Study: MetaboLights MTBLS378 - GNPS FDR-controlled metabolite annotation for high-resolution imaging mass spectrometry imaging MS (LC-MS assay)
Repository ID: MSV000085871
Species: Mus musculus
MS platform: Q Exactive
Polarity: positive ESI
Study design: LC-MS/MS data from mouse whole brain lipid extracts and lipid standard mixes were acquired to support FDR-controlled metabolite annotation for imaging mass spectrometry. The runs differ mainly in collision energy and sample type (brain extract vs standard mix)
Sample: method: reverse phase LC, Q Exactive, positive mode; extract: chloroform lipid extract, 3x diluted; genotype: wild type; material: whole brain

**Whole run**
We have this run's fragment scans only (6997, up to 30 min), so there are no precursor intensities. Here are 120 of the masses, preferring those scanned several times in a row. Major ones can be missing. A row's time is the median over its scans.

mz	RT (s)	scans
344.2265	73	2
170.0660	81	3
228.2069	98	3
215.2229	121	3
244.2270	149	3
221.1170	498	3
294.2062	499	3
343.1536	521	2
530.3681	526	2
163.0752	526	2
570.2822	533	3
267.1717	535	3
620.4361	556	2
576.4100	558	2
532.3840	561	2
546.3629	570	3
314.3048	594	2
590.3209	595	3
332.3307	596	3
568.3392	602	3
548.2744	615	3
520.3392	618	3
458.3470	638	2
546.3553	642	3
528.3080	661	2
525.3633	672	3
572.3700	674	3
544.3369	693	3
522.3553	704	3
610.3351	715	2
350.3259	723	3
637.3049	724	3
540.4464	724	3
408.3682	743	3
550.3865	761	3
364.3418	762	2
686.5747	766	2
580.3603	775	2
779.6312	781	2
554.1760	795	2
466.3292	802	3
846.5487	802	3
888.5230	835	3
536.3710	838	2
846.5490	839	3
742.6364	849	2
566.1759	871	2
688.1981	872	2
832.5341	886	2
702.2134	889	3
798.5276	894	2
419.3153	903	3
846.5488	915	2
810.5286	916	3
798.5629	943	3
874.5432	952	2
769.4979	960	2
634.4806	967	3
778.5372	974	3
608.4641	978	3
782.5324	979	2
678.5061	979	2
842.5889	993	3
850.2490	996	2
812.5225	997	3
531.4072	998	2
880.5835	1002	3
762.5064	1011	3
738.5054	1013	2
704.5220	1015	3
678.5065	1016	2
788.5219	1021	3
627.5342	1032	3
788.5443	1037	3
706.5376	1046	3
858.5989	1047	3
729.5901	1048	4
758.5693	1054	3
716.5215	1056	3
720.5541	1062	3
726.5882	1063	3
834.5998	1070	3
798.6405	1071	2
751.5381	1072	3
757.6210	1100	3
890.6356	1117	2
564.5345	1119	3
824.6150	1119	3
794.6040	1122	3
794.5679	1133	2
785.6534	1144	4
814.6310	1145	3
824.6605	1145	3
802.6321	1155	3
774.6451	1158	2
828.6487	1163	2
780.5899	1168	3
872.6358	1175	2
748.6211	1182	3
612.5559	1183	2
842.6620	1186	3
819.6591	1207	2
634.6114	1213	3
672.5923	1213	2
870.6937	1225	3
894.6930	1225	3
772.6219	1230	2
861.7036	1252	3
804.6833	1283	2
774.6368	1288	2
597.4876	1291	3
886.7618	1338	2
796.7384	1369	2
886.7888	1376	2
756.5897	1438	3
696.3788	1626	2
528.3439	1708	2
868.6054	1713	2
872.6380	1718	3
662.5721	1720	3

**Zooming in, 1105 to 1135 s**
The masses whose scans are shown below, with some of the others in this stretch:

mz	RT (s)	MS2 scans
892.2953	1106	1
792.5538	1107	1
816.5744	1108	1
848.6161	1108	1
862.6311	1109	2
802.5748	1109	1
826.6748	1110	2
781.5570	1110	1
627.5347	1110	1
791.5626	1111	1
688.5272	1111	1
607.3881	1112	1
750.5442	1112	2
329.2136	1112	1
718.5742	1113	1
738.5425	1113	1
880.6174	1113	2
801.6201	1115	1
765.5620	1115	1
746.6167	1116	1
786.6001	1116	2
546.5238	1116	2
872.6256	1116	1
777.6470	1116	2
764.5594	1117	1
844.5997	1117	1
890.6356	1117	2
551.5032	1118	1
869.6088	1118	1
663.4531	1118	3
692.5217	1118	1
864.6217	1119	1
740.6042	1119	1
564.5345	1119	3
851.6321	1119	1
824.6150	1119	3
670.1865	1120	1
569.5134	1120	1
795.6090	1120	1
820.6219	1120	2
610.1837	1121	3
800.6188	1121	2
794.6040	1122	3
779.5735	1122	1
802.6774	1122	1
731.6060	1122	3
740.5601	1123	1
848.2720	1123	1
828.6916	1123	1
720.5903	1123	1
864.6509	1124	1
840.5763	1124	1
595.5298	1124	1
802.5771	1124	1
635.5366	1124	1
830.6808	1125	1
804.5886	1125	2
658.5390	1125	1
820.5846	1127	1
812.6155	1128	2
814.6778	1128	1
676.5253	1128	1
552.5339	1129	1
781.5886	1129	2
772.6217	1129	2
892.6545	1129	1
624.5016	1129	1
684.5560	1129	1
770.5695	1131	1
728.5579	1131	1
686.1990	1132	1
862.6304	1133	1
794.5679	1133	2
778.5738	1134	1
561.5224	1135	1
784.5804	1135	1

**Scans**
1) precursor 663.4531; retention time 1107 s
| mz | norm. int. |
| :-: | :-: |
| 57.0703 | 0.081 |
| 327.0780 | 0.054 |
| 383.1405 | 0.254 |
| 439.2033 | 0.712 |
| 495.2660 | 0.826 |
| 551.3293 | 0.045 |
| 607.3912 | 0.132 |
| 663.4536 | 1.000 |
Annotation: Ion formula C42H64O4P+; adduct and structure open.
Peak formulas, by exact mass:
  m/z 663.4536 precursor
  m/z 607.3912 C38H56O4P+
  m/z 551.3293 C34H48O4P+
  m/z 495.2660 C30H40O4P+
  m/z 439.2033 C26H32O4P+
  m/z 327.0780 C18H16O4P+
  m/z 57.0703 C4H9+

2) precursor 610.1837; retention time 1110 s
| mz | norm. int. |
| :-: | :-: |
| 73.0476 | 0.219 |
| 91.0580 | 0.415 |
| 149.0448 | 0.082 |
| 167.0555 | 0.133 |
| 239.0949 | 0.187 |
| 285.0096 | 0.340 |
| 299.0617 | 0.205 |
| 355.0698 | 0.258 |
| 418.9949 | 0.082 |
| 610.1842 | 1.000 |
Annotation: Reads as siloxane background ion.

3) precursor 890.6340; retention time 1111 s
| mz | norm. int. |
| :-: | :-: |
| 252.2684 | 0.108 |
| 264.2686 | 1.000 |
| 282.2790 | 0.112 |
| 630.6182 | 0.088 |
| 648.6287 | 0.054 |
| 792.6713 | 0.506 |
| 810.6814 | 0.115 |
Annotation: Probably SHexCer 42:2;O2, C48H91NO11S, as [M+H]+.
Peak formulas, by exact mass:
  m/z 630.6182 C42H80NO2+
  m/z 264.2686 C18H34N+

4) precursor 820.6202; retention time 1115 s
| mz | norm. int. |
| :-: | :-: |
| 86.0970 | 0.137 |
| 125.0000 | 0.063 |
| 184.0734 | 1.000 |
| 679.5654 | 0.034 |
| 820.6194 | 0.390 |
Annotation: Lipid: PC O-40:6 (C48H86NO7P, [M+H]+).
Peak formulas, by exact mass:
  m/z 820.6194 precursor
  m/z 125.0000 C2H6O4P+
  m/z 86.0970 C5H12N+

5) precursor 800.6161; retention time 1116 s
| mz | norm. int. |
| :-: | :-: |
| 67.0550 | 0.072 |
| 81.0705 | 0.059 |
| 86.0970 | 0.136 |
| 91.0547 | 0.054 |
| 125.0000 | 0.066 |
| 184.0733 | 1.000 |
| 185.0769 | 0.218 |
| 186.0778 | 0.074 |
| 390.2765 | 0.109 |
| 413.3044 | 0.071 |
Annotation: Ion formula C45H87NO8P+; adduct and structure open. Likely class: Glycerophospholipids.
Peak formulas, by exact mass:
  m/z 413.3044 C20H46O6P+
  m/z 390.2765 C24H38O4+•
  m/z 125.0000 C2H6O4P+
  m/z 91.0547 C7H7+
  m/z 86.0970 C5H12N+
  m/z 81.0705 C6H9+
  m/z 67.0550 C5H7+

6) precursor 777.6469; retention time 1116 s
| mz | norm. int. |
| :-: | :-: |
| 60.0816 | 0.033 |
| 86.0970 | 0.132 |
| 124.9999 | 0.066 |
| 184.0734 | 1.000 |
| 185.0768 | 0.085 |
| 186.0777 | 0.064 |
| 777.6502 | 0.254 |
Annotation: Probably PC O-35:1, C43H86NO7P, as [M+NH4]+.
Peak formulas, by exact mass:
  m/z 777.6502 precursor
  m/z 124.9999 C2H6O4P+
  m/z 86.0970 C5H12N+

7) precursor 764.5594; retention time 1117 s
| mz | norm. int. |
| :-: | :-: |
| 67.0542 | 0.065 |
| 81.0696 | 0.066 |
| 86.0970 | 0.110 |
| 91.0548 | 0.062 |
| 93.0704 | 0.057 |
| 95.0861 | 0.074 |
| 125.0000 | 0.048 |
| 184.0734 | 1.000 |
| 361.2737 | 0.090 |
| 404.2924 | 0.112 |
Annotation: Level 3: PC O-36:6 | C44H78NO7P | [M+H]+.
Peak formulas, by exact mass:
  m/z 404.2924 C21H43NO4P+
  m/z 361.2737 C23H37O3+
  m/z 125.0000 C2H6O4P+
  m/z 95.0861 C7H11+
  m/z 93.0704 C7H9+
  m/z 91.0548 C7H7+
  m/z 86.0970 C5H12N+
  m/z 81.0696 C6H9+
  m/z 67.0542 C5H7+

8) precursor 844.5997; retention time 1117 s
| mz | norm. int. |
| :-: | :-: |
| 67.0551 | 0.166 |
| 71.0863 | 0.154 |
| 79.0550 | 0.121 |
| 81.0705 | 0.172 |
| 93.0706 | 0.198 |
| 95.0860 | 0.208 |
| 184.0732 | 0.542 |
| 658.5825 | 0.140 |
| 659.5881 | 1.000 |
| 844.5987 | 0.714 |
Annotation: By mass alone: 95.0860 C7H11+, 93.0706 C7H9+, 81.0705 C6H9+, 79.0550 C6H7+, 71.0863 C5H11+, 67.0551 C5H7+.

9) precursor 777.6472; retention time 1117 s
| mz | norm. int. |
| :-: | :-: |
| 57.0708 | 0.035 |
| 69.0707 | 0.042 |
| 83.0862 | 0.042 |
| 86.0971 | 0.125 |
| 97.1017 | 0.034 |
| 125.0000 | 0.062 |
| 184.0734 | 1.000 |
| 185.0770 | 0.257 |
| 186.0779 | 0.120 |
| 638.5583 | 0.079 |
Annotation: Tentatively the lipid PC O-35:1 (C43H86NO7P, [M+NH4]+).
Peak formulas, by exact mass:
  m/z 125.0000 C2H6O4P+
  m/z 86.0971 C5H12N+
  m/z 83.0862 C6H11+
  m/z 69.0707 C5H9+

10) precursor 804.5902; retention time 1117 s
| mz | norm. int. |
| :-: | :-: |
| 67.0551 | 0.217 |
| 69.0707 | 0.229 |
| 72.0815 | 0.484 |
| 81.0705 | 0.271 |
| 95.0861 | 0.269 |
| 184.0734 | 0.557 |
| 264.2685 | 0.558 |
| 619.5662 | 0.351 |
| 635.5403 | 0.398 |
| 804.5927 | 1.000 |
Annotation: Ion formula probably C47H83NO7P+. This scan alone may not settle the call.
Peak formulas, by exact mass:
  m/z 804.5927 precursor
  m/z 619.5662 C40H75O4+
  m/z 264.2685 C18H34N+
  m/z 95.0861 C7H11+
  m/z 81.0705 C6H9+
  m/z 72.0815 C4H10N+
  m/z 69.0707 C5H9+
  m/z 67.0551 C5H7+

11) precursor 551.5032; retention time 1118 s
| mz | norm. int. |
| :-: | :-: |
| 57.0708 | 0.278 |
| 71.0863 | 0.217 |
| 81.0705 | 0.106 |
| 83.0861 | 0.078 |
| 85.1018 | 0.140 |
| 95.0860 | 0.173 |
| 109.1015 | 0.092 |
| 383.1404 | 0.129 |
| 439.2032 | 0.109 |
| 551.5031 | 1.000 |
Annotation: Ion formula probably C35H67O4+.
Peak formulas, by exact mass:
  m/z 551.5031 precursor
  m/z 109.1015 C8H13+
  m/z 95.0860 C7H11+
  m/z 85.1018 C6H13+
  m/z 83.0861 C6H11+
  m/z 81.0705 C6H9+
  m/z 71.0863 C5H11+
  m/z 57.0708 C4H9+

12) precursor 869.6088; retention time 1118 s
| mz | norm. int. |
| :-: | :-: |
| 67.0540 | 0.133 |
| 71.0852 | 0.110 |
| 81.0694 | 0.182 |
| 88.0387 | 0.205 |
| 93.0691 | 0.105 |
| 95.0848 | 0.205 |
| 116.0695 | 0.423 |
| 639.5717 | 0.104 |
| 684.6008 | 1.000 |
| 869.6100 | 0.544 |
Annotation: By mass alone: 71.0852 C5H11+, 67.0540 C5H7+.

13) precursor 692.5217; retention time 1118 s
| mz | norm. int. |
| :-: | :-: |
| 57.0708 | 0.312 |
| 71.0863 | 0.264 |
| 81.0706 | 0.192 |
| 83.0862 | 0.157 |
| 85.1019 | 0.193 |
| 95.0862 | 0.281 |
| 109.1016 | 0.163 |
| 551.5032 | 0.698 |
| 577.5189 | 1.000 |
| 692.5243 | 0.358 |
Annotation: Ion formula C37H75NO8P+; adduct and structure open. Likely class: Glycerophospholipids.
Peak formulas, by exact mass:
  m/z 692.5243 precursor
  m/z 109.1016 C8H13+
  m/z 95.0862 C7H11+
  m/z 85.1019 C6H13+
  m/z 83.0862 C6H11+
  m/z 81.0706 C6H9+
  m/z 71.0863 C5H11+
  m/z 57.0708 C4H9+

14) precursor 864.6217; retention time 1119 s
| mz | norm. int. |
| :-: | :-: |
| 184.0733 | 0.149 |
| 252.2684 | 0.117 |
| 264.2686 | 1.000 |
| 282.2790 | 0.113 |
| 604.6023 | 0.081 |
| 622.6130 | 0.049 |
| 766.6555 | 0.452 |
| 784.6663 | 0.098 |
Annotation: Likely formula C46H89NO11S ([M+H]+, ion C46H90NO11S+).
Peak formulas, by exact mass:
  m/z 784.6663 C46H90NO8+
  m/z 766.6555 C46H88NO7+
  m/z 264.2686 C18H34N+

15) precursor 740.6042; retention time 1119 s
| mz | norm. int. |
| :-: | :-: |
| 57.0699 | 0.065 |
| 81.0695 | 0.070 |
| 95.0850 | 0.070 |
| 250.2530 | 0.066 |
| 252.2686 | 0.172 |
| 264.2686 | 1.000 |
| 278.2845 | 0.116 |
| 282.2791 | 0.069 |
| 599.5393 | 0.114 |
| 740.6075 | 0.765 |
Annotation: Fragments are those of a hexosylceramide. Mass fits HexCer 18:1;O2/19:1, C43H81NO8, as [M+H]+.
Peak formulas, by exact mass:
  m/z 740.6075 precursor
  m/z 278.2845 C19H36N+
  m/z 264.2686 C18H34N+
  m/z 252.2686 C17H34N+
  m/z 250.2530 C17H32N+
  m/z 95.0850 C7H11+
  m/z 81.0695 C6H9+
  m/z 57.0699 C4H9+

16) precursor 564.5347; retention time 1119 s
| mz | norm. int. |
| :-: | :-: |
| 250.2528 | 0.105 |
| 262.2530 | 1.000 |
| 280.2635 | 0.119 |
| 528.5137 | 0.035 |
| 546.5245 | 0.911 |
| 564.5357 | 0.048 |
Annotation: Tentatively the lipid Cer 36:2;O2 (C36H69NO3, [M+H]+).
Peak formulas, by exact mass:
  m/z 564.5357 precursor
  m/z 546.5245 C36H68NO2+
  m/z 280.2635 C18H34NO+
  m/z 262.2530 C18H32N+

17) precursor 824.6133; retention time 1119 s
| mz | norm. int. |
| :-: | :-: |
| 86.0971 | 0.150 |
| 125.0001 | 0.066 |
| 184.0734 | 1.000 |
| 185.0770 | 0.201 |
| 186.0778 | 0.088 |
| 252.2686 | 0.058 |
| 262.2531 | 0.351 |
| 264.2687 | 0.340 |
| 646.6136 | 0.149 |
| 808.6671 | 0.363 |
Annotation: Ion formula probably C47H87NO8P+.
Peak formulas, by exact mass:
  m/z 646.6136 C42H80NO3+
  m/z 264.2687 C18H34N+
  m/z 262.2531 C18H32N+
  m/z 252.2686 C17H34N+
  m/z 125.0001 C2H6O4P+
  m/z 86.0971 C5H12N+

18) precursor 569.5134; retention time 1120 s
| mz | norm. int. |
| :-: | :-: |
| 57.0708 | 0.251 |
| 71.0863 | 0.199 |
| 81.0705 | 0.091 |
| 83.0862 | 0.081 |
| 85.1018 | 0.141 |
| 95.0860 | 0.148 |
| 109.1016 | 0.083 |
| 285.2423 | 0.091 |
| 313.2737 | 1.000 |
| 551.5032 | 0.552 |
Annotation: Likely formula C35H68O5 ([M+H]+, ion C35H69O5+).
Peak formulas, by exact mass:
  m/z 313.2737 C19H37O3+
  m/z 109.1016 C8H13+
  m/z 95.0860 C7H11+
  m/z 85.1018 C6H13+
  m/z 83.0862 C6H11+
  m/z 81.0705 C6H9+
  m/z 71.0863 C5H11+
  m/z 57.0708 C4H9+

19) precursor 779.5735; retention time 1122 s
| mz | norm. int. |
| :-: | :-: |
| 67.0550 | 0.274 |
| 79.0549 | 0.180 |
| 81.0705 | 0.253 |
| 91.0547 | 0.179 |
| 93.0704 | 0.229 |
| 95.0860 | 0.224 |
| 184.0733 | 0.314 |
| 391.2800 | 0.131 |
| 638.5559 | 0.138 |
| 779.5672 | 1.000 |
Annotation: Ion formula probably C45H81NO7P+. The selected precursor is its M+1 isotope peak.

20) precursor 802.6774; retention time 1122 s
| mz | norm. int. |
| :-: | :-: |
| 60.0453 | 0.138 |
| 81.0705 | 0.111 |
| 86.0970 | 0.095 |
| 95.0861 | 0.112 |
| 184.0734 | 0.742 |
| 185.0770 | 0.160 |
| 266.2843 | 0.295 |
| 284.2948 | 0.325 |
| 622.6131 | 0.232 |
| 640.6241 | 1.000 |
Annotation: By mass alone: 95.0861 C7H11+, 86.0970 C5H12N+, 81.0705 C6H9+, 60.0453 C2H6NO+.

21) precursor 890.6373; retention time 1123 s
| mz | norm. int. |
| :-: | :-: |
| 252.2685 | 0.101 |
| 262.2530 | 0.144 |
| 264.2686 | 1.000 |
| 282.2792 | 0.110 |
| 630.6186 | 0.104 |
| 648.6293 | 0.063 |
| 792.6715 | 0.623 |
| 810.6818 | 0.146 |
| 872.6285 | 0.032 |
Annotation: Probably SHexCer 42:2;O2, C48H91NO11S, as [M+H]+.
Peak formulas, by exact mass:
  m/z 810.6818 C48H92NO8+
  m/z 648.6293 C42H82NO3+
  m/z 630.6186 C42H80NO2+
  m/z 282.2792 C18H36NO+
  m/z 264.2686 C18H34N+
  m/z 262.2530 C18H32N+

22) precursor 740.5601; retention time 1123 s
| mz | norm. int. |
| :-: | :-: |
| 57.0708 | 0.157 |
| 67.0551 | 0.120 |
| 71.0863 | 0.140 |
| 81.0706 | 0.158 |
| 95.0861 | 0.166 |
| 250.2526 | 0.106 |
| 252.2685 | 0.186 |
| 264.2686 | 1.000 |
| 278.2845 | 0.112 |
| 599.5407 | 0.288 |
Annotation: Candidate ion formulas, none certain: C49H74NO4+, score 0.46; C42H79NO7P+, score 0.44. By mass alone: 95.0861 C7H11+, 81.0706 C6H9+, 71.0863 C5H11+, 67.0551 C5H7+, 57.0708 C4H9+.

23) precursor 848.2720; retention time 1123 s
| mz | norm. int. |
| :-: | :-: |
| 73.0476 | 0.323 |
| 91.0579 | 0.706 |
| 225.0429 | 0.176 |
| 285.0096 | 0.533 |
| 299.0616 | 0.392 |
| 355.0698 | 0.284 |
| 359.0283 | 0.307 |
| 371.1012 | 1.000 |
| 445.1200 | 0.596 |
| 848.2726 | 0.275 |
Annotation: Reads as siloxane background ion.

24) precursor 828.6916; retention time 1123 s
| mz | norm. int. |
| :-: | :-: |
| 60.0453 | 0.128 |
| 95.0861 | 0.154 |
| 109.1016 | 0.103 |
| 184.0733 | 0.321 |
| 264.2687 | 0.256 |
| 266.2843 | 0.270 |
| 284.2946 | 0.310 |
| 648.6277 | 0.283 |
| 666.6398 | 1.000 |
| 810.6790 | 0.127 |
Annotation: Precursor loses C6H10O5 to 666.6398. By mass alone: 109.1016 C8H13+, 95.0861 C7H11+, 60.0453 C2H6NO+.

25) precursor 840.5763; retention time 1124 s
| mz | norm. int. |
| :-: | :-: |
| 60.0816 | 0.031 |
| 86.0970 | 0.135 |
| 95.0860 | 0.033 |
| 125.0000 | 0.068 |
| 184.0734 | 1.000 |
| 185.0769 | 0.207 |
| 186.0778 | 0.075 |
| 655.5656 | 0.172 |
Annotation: Probably PS 40:4, C46H82NO10P, as [M+H]+. This scan alone may not settle the call.
Peak formulas, by exact mass:
  m/z 125.0000 C2H6O4P+
  m/z 86.0970 C5H12N+

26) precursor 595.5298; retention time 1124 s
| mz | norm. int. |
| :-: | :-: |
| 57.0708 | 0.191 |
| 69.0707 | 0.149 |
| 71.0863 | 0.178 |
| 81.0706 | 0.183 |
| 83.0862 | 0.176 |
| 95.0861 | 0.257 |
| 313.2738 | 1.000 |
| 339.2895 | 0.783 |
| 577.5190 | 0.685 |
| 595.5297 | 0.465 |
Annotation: Ion formula probably C37H71O5+.
Peak formulas, by exact mass:
  m/z 595.5297 precursor
  m/z 577.5190 C37H69O4+
  m/z 339.2895 C21H39O3+
  m/z 313.2738 C19H37O3+
  m/z 95.0861 C7H11+
  m/z 83.0862 C6H11+
  m/z 81.0706 C6H9+
  m/z 71.0863 C5H11+
  m/z 69.0707 C5H9+
  m/z 57.0708 C4H9+

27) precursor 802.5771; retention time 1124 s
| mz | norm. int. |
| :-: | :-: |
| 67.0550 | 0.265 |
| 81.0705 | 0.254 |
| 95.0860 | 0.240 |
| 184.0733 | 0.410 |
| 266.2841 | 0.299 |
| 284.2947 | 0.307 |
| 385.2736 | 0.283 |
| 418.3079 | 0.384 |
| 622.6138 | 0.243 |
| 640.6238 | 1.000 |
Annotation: Ion formula probably C47H81NO7P+. This scan alone may not settle the call.
Peak formulas, by exact mass:
  m/z 418.3079 C26H42O4+•
  m/z 385.2736 C18H42O6P+
  m/z 284.2947 C18H38NO+
  m/z 95.0860 C7H11+
  m/z 81.0705 C6H9+
  m/z 67.0550 C5H7+

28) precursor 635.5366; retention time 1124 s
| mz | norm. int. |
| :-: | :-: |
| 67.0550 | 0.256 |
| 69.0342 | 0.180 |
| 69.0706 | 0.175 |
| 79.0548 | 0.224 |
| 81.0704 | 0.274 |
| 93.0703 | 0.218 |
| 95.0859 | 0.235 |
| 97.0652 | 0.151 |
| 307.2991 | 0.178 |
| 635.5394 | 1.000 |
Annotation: Ion formula probably C43H71O3+.
Peak formulas, by exact mass:
  m/z 635.5394 precursor
  m/z 97.0652 C6H9O+
  m/z 95.0859 C7H11+
  m/z 93.0703 C7H9+
  m/z 81.0704 C6H9+
  m/z 79.0548 C6H7+
  m/z 69.0706 C5H9+
  m/z 69.0342 C4H5O+
  m/z 67.0550 C5H7+

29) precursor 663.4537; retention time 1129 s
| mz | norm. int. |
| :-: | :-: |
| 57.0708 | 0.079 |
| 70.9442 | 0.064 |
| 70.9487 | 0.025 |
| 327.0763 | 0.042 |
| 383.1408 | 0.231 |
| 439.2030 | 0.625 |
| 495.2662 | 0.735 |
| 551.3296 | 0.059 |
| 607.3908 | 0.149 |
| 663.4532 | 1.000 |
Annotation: [M+H]+ of C42H63O4P; probably Tris(2,4-di-tert-butylphenyl)phosphate, CC(C)(C)c1ccc(OP(=O)(Oc2ccc(C(C)(C)C)cc2C(C)(C)C)Oc2ccc(C(C)(C)C)cc2C(C)(C)C)c(C(C)(C)C)c1 or a near isomer.
Ranked candidates for C42H63O4P [M+H]+:
  Tris(2,4-di-tert-butylphenyl)phosphate, CC(C)(C)c1ccc(OP(=O)(Oc2ccc(C(C)(C)C)cc2C(C)(C)C)Oc2ccc(C(C)(C)C)cc2C(C)(C)C)c(C(C)(C)C)c1 0.30
  tris(3,5-ditert-butylphenyl) phosphate, CC(C)(C)c1cc(OP(=O)(Oc2cc(C(C)(C)C)cc(C(C)(C)C)c2)Oc2cc(C(C)(C)C)cc(C(C)(C)C)c2)cc(C(C)(C)C)c1 0.05
  tris[2-(2,4,4-trimethylpentan-2-yl)phenyl] phosphate, CC(C)(C)CC(C)(C)c1ccccc1OP(=O)(Oc1ccccc1C(C)(C)CC(C)(C)C)Oc1ccccc1C(C)(C)CC(C)(C)C 0.05
  none of these 0.60
Peak formulas, by exact mass:
  m/z 663.4532 precursor
  m/z 551.3296 C34H48O4P+
  m/z 495.2662 C30H40O4P+
  m/z 383.1408 C22H24O4P+
  m/z 57.0708 C4H9+

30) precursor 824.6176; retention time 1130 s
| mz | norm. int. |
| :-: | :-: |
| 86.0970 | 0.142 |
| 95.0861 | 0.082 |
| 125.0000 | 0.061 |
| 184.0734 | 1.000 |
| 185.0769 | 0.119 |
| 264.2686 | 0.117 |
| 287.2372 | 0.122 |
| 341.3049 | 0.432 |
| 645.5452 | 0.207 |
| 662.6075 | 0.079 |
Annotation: Ion formula probably C47H87NO8P+.
Peak formulas, by exact mass:
  m/z 645.5452 C41H73O5+
  m/z 287.2372 C20H31O+
  m/z 264.2686 C18H34N+
  m/z 125.0000 C2H6O4P+
  m/z 95.0861 C7H11+
  m/z 86.0970 C5H12N+

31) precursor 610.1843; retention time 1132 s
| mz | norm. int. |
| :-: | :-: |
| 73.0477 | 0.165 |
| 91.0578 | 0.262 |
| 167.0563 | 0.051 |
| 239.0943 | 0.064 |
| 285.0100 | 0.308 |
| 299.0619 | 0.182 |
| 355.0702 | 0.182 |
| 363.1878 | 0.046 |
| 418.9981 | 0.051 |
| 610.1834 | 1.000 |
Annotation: Reads as siloxane background ion.

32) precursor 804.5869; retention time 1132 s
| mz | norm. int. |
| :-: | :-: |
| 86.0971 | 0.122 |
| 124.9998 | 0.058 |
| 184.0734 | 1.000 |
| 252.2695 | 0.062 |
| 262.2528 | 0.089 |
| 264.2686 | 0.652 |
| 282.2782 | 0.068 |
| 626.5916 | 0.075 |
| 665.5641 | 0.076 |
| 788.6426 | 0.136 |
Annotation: Ion formula C47H83NO7P+; adduct and structure open. Likely class: Glycerophospholipids. This scan alone may not settle the call.
Peak formulas, by exact mass:
  m/z 665.5641 C41H78O4P+
  m/z 626.5916 C42H76NO2+
  m/z 264.2686 C18H34N+
  m/z 252.2695 C17H34N+
  m/z 124.9998 C2H6O4P+
  m/z 86.0971 C5H12N+

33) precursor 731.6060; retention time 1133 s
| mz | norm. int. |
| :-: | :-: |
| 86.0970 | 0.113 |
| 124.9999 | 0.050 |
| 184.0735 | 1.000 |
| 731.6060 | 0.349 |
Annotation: SM 36:1;O2, C41H83N2O6P, [M+H]+; sphingomyelin by its class-specific fragments.
Peak formulas, by exact mass:
  m/z 731.6060 precursor
  m/z 124.9999 C2H6O4P+
  m/z 86.0970 C5H12N+

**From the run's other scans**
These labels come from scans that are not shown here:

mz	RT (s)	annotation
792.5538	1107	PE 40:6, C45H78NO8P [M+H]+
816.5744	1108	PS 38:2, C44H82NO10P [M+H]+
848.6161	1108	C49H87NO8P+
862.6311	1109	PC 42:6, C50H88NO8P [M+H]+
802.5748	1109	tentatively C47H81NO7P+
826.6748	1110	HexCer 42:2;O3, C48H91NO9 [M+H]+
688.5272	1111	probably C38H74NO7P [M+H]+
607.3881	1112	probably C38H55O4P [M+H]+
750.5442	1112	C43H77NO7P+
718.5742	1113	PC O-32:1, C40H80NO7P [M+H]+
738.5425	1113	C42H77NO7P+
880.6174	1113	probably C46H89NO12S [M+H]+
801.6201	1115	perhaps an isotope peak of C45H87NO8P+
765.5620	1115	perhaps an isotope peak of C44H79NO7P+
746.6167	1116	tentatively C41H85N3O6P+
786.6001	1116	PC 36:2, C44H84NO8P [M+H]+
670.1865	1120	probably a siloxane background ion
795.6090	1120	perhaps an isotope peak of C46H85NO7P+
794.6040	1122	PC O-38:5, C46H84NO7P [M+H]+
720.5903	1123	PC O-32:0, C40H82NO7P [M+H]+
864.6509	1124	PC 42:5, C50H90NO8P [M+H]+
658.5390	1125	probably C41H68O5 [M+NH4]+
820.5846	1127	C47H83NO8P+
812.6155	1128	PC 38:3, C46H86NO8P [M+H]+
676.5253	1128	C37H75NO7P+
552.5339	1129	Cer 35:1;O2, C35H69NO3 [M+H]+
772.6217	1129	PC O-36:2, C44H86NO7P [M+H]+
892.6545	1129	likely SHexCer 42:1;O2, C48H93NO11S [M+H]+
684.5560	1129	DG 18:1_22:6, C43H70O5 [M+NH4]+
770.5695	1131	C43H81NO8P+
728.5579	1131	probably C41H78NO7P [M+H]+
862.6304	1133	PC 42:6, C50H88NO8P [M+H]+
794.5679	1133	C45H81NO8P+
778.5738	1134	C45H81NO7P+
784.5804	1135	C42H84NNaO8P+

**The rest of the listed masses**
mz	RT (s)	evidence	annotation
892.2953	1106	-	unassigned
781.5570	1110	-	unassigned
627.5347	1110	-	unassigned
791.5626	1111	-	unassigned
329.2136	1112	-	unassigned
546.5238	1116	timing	probably [M+H-H2O]+ of the molecule that gives 564.5345 (tentatively Cer 36:2;O2)
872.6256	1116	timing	probably [M+H-H2O]+ of the molecule that gives 890.6356 (likely SHexCer 42:2;O2)
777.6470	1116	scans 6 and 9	likely PC O-35:1, C43H86NO7P [M+NH4]+
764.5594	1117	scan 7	PC O-36:6, C44H78NO7P [M+H]+
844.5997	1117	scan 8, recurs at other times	unassigned (perhaps background, or a peak's tail)
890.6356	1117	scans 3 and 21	likely SHexCer 42:2;O2, C48H91NO11S [M+H]+
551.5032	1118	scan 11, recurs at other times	tentatively C35H67O4+ (perhaps background, or a peak's tail)
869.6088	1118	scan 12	unassigned
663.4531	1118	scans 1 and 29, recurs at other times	likely Tris(2,4-di-tert-butylphenyl)phosphate or an isomer, C42H63O4P [M+H]+, usually a lab contaminant (perhaps background, or a peak's tail)
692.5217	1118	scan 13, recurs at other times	C37H75NO8P+ (perhaps background, or a peak's tail)
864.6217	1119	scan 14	probably C46H89NO11S [M+H]+
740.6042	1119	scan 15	HexCer 18:1;O2/19:1, C43H81NO8 [M+H]+
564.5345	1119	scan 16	tentatively Cer 36:2;O2, C36H69NO3 [M+H]+
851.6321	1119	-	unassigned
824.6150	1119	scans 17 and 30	tentatively C47H87NO8P+
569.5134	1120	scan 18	probably C35H68O5 [M+H]+
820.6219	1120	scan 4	PC O-40:6, C48H86NO7P [M+H]+
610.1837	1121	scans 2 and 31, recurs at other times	probably a siloxane background ion (perhaps background, or a peak's tail)
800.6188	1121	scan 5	C45H87NO8P+
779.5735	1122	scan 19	perhaps an isotope peak of C45H81NO7P+
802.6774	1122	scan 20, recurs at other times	unassigned (perhaps background, or a peak's tail)
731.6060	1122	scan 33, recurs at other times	SM 36:1;O2, C41H83N2O6P [M+H]+ (perhaps background, or a peak's tail)
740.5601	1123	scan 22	unassigned
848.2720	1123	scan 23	probably a siloxane background ion
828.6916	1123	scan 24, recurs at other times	unassigned (perhaps background, or a peak's tail)
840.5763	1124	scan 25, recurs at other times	likely PS 40:4, C46H82NO10P [M+H]+ (perhaps background, or a peak's tail)
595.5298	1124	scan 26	tentatively C37H71O5+
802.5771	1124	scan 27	tentatively C47H81NO7P+
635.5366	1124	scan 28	tentatively C43H71O3+
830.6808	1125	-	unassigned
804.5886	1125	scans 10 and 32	tentatively C47H83NO7P+
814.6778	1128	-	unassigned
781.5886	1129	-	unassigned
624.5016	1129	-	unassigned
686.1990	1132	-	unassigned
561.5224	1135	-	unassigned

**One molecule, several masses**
- At 1117 s, 2 masses probably come from one molecule, likely SHexCer 42:2;O2 (C48H91NO11S): 890.6356 [M+H]+ and 872.6256 [M+H-H2O]+.
- At 1119 s, 2 masses probably come from one molecule, tentatively Cer 36:2;O2 (C36H69NO3): 564.5345 [M+H]+ and 546.5238 [M+H-H2O]+.